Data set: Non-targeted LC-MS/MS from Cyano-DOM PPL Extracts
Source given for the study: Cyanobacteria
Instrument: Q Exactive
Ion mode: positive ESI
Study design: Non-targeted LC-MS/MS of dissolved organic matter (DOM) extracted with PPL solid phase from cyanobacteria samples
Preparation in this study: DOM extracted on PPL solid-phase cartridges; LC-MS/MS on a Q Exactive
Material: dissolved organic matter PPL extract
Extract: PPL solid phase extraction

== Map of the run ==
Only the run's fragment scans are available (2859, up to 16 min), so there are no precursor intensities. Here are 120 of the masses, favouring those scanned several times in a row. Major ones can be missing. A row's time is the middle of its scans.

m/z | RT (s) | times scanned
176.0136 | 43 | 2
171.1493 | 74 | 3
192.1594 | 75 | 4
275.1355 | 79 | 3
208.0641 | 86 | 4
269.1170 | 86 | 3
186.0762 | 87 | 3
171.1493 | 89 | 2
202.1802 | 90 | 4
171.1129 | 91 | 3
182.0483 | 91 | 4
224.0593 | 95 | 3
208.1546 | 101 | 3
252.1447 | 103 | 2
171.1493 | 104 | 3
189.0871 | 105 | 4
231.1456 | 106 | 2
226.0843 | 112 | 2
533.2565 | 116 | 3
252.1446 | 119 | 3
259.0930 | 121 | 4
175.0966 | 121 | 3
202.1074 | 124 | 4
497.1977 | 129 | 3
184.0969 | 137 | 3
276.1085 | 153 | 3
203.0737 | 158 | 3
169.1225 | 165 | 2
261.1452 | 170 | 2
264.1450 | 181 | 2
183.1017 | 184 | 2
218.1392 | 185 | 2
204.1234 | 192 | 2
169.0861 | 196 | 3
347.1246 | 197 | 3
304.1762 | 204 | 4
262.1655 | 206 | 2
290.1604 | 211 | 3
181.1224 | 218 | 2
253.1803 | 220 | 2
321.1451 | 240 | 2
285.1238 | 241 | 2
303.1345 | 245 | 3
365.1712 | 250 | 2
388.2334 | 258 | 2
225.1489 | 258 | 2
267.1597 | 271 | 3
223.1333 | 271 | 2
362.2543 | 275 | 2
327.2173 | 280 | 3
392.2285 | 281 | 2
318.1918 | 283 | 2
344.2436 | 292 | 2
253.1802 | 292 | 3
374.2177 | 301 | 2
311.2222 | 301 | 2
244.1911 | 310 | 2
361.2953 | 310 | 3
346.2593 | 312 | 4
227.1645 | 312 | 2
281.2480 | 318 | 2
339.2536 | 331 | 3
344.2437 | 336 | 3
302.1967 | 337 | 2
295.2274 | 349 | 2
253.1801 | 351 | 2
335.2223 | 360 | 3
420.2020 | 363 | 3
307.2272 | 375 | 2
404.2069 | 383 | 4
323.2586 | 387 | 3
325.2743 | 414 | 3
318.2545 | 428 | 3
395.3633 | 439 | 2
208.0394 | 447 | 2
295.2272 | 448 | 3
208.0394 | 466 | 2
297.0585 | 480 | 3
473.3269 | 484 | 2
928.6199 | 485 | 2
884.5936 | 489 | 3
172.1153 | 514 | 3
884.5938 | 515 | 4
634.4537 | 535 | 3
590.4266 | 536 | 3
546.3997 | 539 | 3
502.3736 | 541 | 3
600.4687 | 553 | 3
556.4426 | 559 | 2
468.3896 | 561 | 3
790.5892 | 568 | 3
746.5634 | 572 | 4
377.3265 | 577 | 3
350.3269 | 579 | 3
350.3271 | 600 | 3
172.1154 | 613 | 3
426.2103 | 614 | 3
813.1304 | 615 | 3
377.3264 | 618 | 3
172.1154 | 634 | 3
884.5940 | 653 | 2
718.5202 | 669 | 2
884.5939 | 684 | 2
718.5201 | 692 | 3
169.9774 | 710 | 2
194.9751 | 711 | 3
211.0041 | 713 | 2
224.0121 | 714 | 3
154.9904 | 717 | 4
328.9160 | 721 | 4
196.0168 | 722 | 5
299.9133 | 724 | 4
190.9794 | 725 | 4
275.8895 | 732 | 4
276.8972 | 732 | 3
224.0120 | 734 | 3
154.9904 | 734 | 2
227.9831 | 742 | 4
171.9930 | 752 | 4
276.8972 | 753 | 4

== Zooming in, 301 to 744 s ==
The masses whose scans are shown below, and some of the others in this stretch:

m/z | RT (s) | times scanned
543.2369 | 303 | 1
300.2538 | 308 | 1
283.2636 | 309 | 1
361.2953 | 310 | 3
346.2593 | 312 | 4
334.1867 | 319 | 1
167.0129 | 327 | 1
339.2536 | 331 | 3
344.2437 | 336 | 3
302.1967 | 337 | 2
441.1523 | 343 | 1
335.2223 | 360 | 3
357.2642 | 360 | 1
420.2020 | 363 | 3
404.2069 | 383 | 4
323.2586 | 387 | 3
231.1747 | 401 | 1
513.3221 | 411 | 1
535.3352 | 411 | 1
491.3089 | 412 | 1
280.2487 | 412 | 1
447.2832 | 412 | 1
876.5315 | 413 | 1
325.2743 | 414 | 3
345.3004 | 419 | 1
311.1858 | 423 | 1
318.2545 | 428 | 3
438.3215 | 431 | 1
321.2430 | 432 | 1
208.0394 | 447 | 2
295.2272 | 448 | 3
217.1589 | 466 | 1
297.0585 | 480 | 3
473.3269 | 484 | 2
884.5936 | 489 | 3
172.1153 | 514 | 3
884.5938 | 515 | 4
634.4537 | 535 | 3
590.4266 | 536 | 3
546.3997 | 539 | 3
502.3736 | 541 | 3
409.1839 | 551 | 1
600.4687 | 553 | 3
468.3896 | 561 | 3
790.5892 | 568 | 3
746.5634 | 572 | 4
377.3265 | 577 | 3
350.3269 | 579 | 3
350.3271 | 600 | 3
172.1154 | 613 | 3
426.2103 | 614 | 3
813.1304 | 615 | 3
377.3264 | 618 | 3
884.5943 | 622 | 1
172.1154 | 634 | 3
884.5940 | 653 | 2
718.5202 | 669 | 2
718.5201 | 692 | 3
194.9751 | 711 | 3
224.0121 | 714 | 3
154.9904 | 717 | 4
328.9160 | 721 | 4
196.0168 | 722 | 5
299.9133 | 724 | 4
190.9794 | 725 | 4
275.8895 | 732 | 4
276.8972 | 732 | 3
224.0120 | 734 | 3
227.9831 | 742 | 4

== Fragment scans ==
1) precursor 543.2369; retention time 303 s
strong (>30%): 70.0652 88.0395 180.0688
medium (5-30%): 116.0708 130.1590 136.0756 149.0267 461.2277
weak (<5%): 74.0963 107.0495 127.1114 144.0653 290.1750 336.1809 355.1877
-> By mass alone: 130.1590 C8H20N+, 116.0708 C5H10NO2+, 88.0395 C3H6NO2+, 70.0652 C4H8N+. Possible markers: 70.0652 (proline immonium). Candidate ion formulas, none certain: C25H39N2O9S+ 0.13.

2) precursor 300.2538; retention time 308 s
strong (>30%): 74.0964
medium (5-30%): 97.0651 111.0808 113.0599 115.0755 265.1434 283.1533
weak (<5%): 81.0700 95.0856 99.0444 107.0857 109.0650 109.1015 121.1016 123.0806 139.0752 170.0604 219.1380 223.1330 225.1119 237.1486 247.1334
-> Likely formula C17H33NO3 ([M+H]+, ion C17H34NO3+).
Peak assignments: m/z 139.0752 C8H11O2+; m/z 115.0755 C6H11O2+ (loss of C11H23NO); m/z 113.0599 C6H9O2+ (loss of C11H25NO); m/z 111.0808 C7H11O+ (loss of C10H23NO2); m/z 97.0651 C6H9O+; m/z 74.0964 C4H12N+

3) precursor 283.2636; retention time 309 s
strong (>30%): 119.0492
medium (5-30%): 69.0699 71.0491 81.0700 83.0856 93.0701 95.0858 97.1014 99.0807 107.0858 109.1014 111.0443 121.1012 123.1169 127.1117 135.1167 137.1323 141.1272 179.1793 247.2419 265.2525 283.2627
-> Composition C18H35O2+; not identified further.
Peak assignments: m/z 283.2627 C18H35O2+ (precursor); m/z 265.2525 C18H33O+ (loss of H2O); m/z 247.2419 C18H31+ (loss of 2 H2O); m/z 179.1793 C13H23+ (loss of C5H12O2); m/z 141.1272 C9H17O+ (loss of C9H18O); m/z 137.1323 C10H17+ (loss of C8H18O2); m/z 135.1167 C10H15+; m/z 127.1117 C8H15O+ (loss of C10H20O); m/z 123.1169 C9H15+ (loss of C9H20O2); m/z 121.1012 C9H13+; m/z 109.1014 C8H13+ (loss of C10H22O2); m/z 107.0858 C8H11+; m/z 99.0807 C6H11O+ (loss of C12H24O); m/z 97.1014 C7H13+ (loss of C11H22O2); m/z 95.0858 C7H11+ (loss of C11H24O2); m/z 93.0701 C7H9+; m/z 83.0856 C6H11+; m/z 81.0700 C6H9+; m/z 71.0491 C4H7O+; m/z 69.0699 C5H9+

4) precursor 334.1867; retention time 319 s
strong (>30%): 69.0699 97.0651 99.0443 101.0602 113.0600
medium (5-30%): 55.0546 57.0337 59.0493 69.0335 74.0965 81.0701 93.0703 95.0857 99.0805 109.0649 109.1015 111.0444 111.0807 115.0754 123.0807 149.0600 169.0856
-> Likely formula C15H24O7 ([M+NH4]+, ion C15H28NO7+).
Chance of each structure for C15H24O7 [M+NH4]+: CC1(C)OCC(C2OC(C)(C)OC2C2OC(C)(C)OC2=O)O1: 0.11; not listed: 0.89
Peak assignments: m/z 169.0856 C9H13O3+ (loss of C6H15NO4); m/z 149.0600 C9H9O2+; m/z 123.0807 C8H11O+; m/z 115.0754 C6H11O2+; m/z 113.0600 C6H9O2+; m/z 111.0807 C7H11O+; m/z 111.0444 C6H7O2+; m/z 109.1015 C8H13+; m/z 109.0649 C7H9O+; m/z 101.0602 C5H9O2+; m/z 99.0805 C6H11O+; m/z 99.0443 C5H7O2+; m/z 97.0651 C6H9O+; m/z 95.0857 C7H11+; m/z 93.0703 C7H9+; m/z 81.0701 C6H9+; m/z 69.0699 C5H9+; m/z 69.0335 C4H5O+; m/z 59.0493 C3H7O+; m/z 57.0337 C3H5O+; m/z 55.0546 C4H7+

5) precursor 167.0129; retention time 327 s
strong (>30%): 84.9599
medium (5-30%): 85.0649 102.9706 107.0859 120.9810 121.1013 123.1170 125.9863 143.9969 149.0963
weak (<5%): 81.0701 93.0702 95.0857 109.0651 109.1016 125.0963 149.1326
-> Likely calcium adduct ion: CaC5H7N2O2+.

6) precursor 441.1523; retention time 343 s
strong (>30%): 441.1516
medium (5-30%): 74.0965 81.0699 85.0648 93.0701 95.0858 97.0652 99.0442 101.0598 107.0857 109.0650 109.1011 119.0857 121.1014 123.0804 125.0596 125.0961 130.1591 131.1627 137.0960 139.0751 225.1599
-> Likely formula C22H26O8 ([M+Na]+, ion C22H26NaO8+). This ion alone may not settle the call.
Peak assignments: m/z 441.1516 C22H26NaO8+ (precursor); m/z 139.0751 C8H11O2+; m/z 137.0960 C9H13O+; m/z 125.0961 C8H13O+; m/z 125.0596 C7H9O2+; m/z 123.0804 C8H11O+; m/z 121.1014 C9H13+; m/z 119.0857 C9H11+; m/z 109.1011 C8H13+; m/z 109.0650 C7H9O+; m/z 107.0857 C8H11+; m/z 101.0598 C5H9O2+; m/z 99.0442 C5H7O2+; m/z 97.0652 C6H9O+; m/z 95.0858 C7H11+; m/z 93.0701 C7H9+; m/z 85.0648 C5H9O+; m/z 81.0699 C6H9+

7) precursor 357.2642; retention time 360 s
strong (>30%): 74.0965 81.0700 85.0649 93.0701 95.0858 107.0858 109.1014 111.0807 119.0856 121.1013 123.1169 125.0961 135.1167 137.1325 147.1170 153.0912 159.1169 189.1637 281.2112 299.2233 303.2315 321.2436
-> Likely formula C20H36O5 ([M+H]+, ion C20H37O5+).
Peak assignments: m/z 321.2436 C20H33O3+ (loss of 2 H2O); m/z 303.2315 C20H31O2+ (loss of 3 H2O); m/z 299.2233 C17H31O4+ (loss of C3H6O); m/z 281.2112 C17H29O3+ (loss of C3H8O2); m/z 189.1637 C14H21+; m/z 159.1169 C12H15+; m/z 153.0912 C9H13O2+; m/z 147.1170 C11H15+; m/z 137.1325 C10H17+; m/z 135.1167 C10H15+; m/z 125.0961 C8H13O+; m/z 123.1169 C9H15+; m/z 121.1013 C9H13+; m/z 119.0856 C9H11+; m/z 111.0807 C7H11O+; m/z 109.1014 C8H13+; m/z 107.0858 C8H11+; m/z 95.0858 C7H11+; m/z 93.0701 C7H9+; m/z 85.0649 C5H9O+; m/z 81.0700 C6H9+

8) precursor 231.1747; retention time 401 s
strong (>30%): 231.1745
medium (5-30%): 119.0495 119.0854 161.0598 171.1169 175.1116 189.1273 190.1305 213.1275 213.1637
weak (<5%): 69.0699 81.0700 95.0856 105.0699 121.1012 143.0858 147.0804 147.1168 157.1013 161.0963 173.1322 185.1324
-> Composition C16H23O+; not identified further.
Peak assignments: m/z 231.1745 C16H23O+ (precursor); m/z 213.1637 C16H21+ (loss of H2O); m/z 189.1273 C13H17O+ (loss of C3H6); m/z 185.1324 C14H17+ (loss of C2H6O); m/z 175.1116 C12H15O+ (loss of C4H8); m/z 173.1322 C13H17+ (loss of C3H6O); m/z 171.1169 C13H15+ (loss of C3H8O); m/z 161.0963 C11H13O+ (loss of C5H10); m/z 157.1013 C12H13+ (loss of C4H10O); m/z 147.1168 C11H15+ (loss of C5H8O); m/z 147.0804 C10H11O+ (loss of C6H12); m/z 143.0858 C11H11+ (loss of C5H12O); m/z 121.1012 C9H13+ (loss of C7H10O); m/z 119.0854 C9H11+ (loss of C7H12O); m/z 119.0495 C8H7O+ (loss of C8H16); m/z 105.0699 C8H9+ (loss of C8H14O); m/z 95.0856 C7H11+ (loss of C9H12O); m/z 81.0700 C6H9+ (loss of C10H14O); m/z 69.0699 C5H9+ (loss of C11H14O)

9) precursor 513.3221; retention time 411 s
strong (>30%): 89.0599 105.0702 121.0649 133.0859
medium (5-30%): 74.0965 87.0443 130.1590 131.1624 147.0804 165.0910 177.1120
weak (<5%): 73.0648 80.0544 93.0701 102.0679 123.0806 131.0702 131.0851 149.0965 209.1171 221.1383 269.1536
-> By mass alone: 130.1590 C8H20N+, 105.0702 C8H9+, 89.0599 C4H9O2+, 87.0443 C4H7O2+, 74.0965 C4H12N+. Possible markers: 89.0599 (polyethylene glycol unit).

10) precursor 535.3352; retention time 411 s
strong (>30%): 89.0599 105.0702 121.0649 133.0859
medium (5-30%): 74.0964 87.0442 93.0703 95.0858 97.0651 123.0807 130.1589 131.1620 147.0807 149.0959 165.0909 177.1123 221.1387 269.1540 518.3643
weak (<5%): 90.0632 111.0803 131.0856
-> By mass alone: 130.1589 C8H20N+, 123.0807 C8H11O+, 105.0702 C8H9+, 97.0651 C6H9O+, 95.0858 C7H11+, 93.0703 C7H9+, 89.0599 C4H9O2+, 87.0442 C4H7O2+, 74.0964 C4H12N+. Possible markers: 89.0599 (polyethylene glycol unit).

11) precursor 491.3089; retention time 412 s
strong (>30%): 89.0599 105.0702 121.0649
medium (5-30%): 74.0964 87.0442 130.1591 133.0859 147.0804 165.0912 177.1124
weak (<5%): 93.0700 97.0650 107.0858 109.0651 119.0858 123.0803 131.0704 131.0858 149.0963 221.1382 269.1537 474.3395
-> By mass alone: 130.1591 C8H20N+, 105.0702 C8H9+, 89.0599 C4H9O2+, 87.0442 C4H7O2+, 74.0964 C4H12N+. Possible markers: 89.0599 (polyethylene glycol unit).

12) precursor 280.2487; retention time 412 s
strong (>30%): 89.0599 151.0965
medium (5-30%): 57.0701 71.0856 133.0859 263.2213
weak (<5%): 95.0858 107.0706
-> Tentatively 2-[2-(2-octoxyethoxy)ethoxy]ethanol, CCCCCCCCOCCOCCOCCO or a related isomer (C14H30O4, [M+NH4]+). Likely class: Organooxygen compounds.
Chance of each structure for C14H30O4 [M+NH4]+: 2-[2-(2-octoxyethoxy)ethoxy]ethanol, CCCCCCCCOCCOCCOCCO: 0.43; not listed: 0.57
Peak assignments: m/z 263.2213 C14H31O4+ (loss of NH3); m/z 151.0965 C6H15O4+ (loss of C8H19N); m/z 71.0856 C5H11+; m/z 57.0701 C4H9+

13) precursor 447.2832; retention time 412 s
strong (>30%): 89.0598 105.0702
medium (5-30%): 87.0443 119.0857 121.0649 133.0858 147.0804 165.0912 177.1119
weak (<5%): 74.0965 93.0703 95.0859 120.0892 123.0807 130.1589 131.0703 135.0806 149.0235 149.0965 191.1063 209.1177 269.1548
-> By mass alone: 119.0857 C9H11+, 105.0702 C8H9+, 89.0598 C4H9O2+, 87.0443 C4H7O2+. Possible markers: 89.0598 (polyethylene glycol unit).

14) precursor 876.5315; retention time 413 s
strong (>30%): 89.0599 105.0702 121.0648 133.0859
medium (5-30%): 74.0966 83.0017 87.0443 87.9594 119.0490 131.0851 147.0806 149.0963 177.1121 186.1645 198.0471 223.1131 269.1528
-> Likely formula C44H74O16 ([M+NH4]+, ion C44H78NO16+).
Peak assignments: m/z 269.1528 C18H21O2+; m/z 223.1131 C16H15O+; m/z 177.1121 C8H17O4+; m/z 149.0963 C10H13O+; m/z 147.0806 C10H11O+; m/z 133.0859 C6H13O3+; m/z 131.0851 C10H11+; m/z 121.0648 C8H9O+; m/z 119.0490 C8H7O+; m/z 105.0702 C8H9+; m/z 89.0599 C4H9O2+; m/z 87.0443 C4H7O2+

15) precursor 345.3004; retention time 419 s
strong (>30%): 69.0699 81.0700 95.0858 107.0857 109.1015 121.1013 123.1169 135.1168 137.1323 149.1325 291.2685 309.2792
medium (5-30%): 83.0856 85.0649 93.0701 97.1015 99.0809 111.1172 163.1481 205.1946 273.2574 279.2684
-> Likely formula C20H40O4 ([M+H]+, ion C20H41O4+).
Peak assignments: m/z 309.2792 C20H37O2+ (loss of 2 H2O); m/z 291.2685 C20H35O+ (loss of 3 H2O); m/z 279.2684 C19H35O+; m/z 273.2574 C20H33+; m/z 163.1481 C12H19+; m/z 149.1325 C11H17+; m/z 137.1323 C10H17+; m/z 135.1168 C10H15+; m/z 123.1169 C9H15+; m/z 121.1013 C9H13+; m/z 111.1172 C8H15+; m/z 109.1015 C8H13+; m/z 107.0857 C8H11+; m/z 99.0809 C6H11O+; m/z 97.1015 C7H13+; m/z 95.0858 C7H11+; m/z 93.0701 C7H9+; m/z 85.0649 C5H9O+; m/z 83.0856 C6H11+; m/z 81.0700 C6H9+; m/z 69.0699 C5H9+

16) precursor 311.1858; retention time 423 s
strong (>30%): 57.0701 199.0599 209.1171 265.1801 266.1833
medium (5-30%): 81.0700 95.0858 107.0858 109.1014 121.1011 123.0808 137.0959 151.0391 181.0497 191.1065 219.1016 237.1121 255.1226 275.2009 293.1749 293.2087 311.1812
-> Likely formula C17H26O5 ([M+H]+, ion C17H27O5+).
Peak assignments: m/z 293.1749 C17H25O4+ (loss of H2O); m/z 265.1801 C16H25O3+ (loss of CH2O2); m/z 255.1226 C13H19O5+ (loss of C4H8); m/z 237.1121 C13H17O4+ (loss of C4H10O); m/z 209.1171 C12H17O3+ (loss of C5H10O2); m/z 199.0599 C9H11O5+ (loss of C8H16); m/z 191.1065 C12H15O2+ (loss of C5H12O3); m/z 181.0497 C9H9O4+ (loss of C8H18O); m/z 151.0391 C8H7O3+ (loss of C9H20O2); m/z 137.0959 C9H13O+ (loss of C8H14O4); m/z 123.0808 C8H11O+ (loss of C9H16O4); m/z 121.1011 C9H13+ (loss of C8H14O5); m/z 109.1014 C8H13+; m/z 107.0858 C8H11+; m/z 95.0858 C7H11+; m/z 81.0700 C6H9+; m/z 57.0701 C4H9+

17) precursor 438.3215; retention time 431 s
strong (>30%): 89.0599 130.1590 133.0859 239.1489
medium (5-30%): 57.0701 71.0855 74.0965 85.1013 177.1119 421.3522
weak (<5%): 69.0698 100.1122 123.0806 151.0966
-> Candidate ion formulas, none certain: C25H44NO5+ 0.58. Assuming C25H44NO5+: assigned ions: 85.1013 C6H13+, 71.0855 C5H11+, 57.0701 C4H9+. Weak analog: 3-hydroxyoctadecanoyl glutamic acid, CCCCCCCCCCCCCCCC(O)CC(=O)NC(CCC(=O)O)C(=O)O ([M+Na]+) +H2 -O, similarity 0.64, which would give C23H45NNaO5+.

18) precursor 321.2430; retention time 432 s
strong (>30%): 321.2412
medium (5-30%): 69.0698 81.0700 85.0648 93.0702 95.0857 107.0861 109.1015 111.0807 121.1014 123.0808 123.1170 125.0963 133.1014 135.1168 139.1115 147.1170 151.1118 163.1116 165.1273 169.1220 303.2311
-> Likely formula C20H32O3 ([M+H]+, ion C20H33O3+).
Peak assignments: m/z 321.2412 C20H33O3+ (precursor); m/z 303.2311 C20H31O2+ (loss of H2O); m/z 169.1220 C10H17O2+ (loss of C10H16O); m/z 165.1273 C11H17O+ (loss of C9H16O2); m/z 163.1116 C11H15O+ (loss of C9H18O2); m/z 151.1118 C10H15O+ (loss of C10H18O2); m/z 147.1170 C11H15+ (loss of C9H18O3); m/z 139.1115 C9H15O+ (loss of C11H18O2); m/z 135.1168 C10H15+ (loss of C10H18O3); m/z 133.1014 C10H13+ (loss of C10H20O3); m/z 125.0963 C8H13O+ (loss of C12H20O2); m/z 123.1170 C9H15+ (loss of C11H18O3); m/z 123.0808 C8H11O+ (loss of C12H22O2); m/z 121.1014 C9H13+; m/z 111.0807 C7H11O+; m/z 109.1015 C8H13+; m/z 107.0861 C8H11+; m/z 95.0857 C7H11+; m/z 93.0702 C7H9+; m/z 85.0648 C5H9O+; m/z 81.0700 C6H9+; m/z 69.0698 C5H9+

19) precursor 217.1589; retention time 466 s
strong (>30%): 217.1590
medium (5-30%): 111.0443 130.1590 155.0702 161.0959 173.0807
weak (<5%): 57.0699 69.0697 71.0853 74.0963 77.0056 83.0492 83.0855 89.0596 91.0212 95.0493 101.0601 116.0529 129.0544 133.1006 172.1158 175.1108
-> Best ion formula, uncertain: C15H21O+.

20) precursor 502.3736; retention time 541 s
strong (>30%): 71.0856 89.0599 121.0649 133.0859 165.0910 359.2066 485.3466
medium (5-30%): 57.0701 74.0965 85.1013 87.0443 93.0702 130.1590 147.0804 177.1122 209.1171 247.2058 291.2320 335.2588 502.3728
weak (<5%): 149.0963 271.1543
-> Likely formula C27H48O7 ([M+NH4]+, ion C27H52NO7+). Likely class: Benzene and substituted derivatives.
Chance of each structure for C27H48O7 [M+NH4]+: CCCCCCC(C)(C)c1ccc(OCCOCCOCCOCCOCCOCCO)cc1: 0.21; CCCCCCCCCc1ccc(OCCOCCOCCOCCOCCOCCO)cc1: 0.14; not listed: 0.65
Peak assignments: m/z 502.3728 C27H52NO7+ (precursor); m/z 485.3466 C27H49O7+ (loss of NH3); m/z 359.2066 C18H31O7+ (loss of C9H21N); m/z 271.1543 C14H23O5+; m/z 247.2058 C17H27O+; m/z 209.1171 C12H17O3+; m/z 165.0910 C10H13O2+; m/z 149.0963 C10H13O+; m/z 147.0804 C10H11O+; m/z 121.0649 C8H9O+; m/z 93.0702 C7H9+; m/z 87.0443 C4H7O2+; m/z 85.1013 C6H13+; m/z 71.0856 C5H11+; m/z 57.0701 C4H9+

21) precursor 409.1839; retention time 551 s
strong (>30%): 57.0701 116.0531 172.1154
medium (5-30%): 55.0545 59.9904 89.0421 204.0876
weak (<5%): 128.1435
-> By mass alone: 57.0701 C4H9+, 55.0545 C4H7+.

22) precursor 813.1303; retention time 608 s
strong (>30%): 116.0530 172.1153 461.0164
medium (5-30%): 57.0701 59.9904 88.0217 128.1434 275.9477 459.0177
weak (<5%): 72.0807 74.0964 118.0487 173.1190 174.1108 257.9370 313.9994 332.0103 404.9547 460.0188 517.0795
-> By mass alone: 128.1434 C8H18N+, 57.0701 C4H9+.

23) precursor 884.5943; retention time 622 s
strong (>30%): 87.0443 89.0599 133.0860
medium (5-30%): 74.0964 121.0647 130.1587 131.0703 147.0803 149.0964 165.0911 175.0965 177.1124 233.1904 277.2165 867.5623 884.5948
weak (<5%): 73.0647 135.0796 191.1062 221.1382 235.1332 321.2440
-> Likely formula C44H82O16 ([M+NH4]+, ion C44H86NO16+).
Chance of each structure for C44H82O16 [M+NH4]+: CC(C)(C)CC(C)(C)c1ccc(OCCOCCOCCOCCOCCOCCOCCOCCOCCOCCOCCOCCOCCOCCOCCO)cc1: 0.34; not listed: 0.66
Peak assignments: m/z 884.5948 C44H86NO16+ (precursor); m/z 277.2165 C18H29O2+; m/z 233.1904 C16H25O+; m/z 177.1124 C8H17O4+; m/z 175.0965 C8H15O4+; m/z 165.0911 C10H13O2+; m/z 149.0964 C10H13O+; m/z 147.0803 C10H11O+; m/z 133.0860 C6H13O3+; m/z 131.0703 C6H11O3+; m/z 121.0647 C8H9O+; m/z 89.0599 C4H9O2+; m/z 87.0443 C4H7O2+; m/z 73.0647 C4H9O+

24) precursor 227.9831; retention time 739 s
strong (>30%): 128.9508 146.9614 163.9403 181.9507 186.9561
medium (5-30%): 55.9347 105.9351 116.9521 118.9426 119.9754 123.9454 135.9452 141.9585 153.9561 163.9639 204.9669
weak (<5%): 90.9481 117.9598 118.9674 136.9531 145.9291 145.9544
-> Likely inorganic or metal-containing ion.

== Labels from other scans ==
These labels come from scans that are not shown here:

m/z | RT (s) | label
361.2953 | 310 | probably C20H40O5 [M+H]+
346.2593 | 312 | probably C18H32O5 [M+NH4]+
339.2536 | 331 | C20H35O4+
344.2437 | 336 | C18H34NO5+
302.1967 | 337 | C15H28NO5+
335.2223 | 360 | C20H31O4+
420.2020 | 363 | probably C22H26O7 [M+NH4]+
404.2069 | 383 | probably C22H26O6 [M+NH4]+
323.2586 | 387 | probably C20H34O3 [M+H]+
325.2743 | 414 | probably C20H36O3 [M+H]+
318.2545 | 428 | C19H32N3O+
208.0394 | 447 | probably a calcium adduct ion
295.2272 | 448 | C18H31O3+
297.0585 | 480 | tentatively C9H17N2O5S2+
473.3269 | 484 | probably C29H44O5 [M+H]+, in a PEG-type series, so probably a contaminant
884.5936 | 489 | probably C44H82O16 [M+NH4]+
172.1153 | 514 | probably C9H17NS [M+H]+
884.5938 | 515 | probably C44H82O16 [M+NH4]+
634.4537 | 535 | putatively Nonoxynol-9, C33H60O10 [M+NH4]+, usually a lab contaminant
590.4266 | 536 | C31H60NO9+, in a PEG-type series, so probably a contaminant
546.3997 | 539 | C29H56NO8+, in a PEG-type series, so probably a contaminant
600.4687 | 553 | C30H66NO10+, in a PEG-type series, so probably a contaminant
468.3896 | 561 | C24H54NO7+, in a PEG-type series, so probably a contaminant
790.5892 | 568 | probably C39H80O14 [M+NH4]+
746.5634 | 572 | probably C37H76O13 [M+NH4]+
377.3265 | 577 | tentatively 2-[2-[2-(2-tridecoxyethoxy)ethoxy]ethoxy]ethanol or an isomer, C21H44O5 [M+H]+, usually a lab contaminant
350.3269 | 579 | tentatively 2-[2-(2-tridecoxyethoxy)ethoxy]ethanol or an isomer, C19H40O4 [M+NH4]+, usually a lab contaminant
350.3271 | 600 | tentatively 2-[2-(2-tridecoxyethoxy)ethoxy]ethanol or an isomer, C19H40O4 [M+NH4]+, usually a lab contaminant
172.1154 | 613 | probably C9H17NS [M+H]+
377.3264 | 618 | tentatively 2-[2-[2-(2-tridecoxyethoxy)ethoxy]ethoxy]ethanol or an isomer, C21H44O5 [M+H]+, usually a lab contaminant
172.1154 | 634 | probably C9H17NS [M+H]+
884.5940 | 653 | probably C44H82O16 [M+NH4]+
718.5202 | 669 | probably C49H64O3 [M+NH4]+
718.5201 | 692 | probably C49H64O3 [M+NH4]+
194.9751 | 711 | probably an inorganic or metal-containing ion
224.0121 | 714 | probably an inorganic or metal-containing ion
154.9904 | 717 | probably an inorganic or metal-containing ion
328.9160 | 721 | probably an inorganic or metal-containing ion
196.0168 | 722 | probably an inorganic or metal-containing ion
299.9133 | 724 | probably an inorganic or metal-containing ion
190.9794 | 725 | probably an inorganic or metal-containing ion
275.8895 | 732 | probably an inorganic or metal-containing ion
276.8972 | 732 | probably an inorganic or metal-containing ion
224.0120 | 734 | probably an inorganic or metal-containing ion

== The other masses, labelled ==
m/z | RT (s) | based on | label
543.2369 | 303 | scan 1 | unknown
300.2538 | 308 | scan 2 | probably C17H33NO3 [M+H]+
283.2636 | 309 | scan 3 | C18H35O2+
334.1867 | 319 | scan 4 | probably C15H24O7 [M+NH4]+
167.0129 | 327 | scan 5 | probably a calcium adduct ion
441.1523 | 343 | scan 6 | probably C22H26O8 [M+Na]+
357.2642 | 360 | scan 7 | probably C20H36O5 [M+H]+
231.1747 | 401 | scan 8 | C16H23O+
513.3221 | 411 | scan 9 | unknown
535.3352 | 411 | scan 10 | unknown
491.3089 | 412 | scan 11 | unknown
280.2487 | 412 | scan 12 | tentatively 2-[2-(2-octoxyethoxy)ethoxy]ethanol or an isomer, C14H30O4 [M+NH4]+, usually a lab contaminant
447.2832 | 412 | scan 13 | unknown
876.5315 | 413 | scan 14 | probably C44H74O16 [M+NH4]+
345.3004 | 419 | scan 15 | probably C20H40O4 [M+H]+
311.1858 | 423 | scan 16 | probably C17H26O5 [M+H]+
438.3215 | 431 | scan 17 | unknown
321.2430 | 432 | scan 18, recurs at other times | probably C20H32O3 [M+H]+ (perhaps background, or a peak's tail)
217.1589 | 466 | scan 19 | tentatively C15H21O+
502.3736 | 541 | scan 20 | probably C27H48O7 [M+NH4]+, in a PEG-type series, so probably a contaminant
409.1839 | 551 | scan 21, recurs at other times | unknown (perhaps background, or a peak's tail)
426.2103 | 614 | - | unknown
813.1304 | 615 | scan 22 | unknown
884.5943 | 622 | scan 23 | probably C44H82O16 [M+NH4]+
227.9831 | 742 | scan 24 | probably an inorganic or metal-containing ion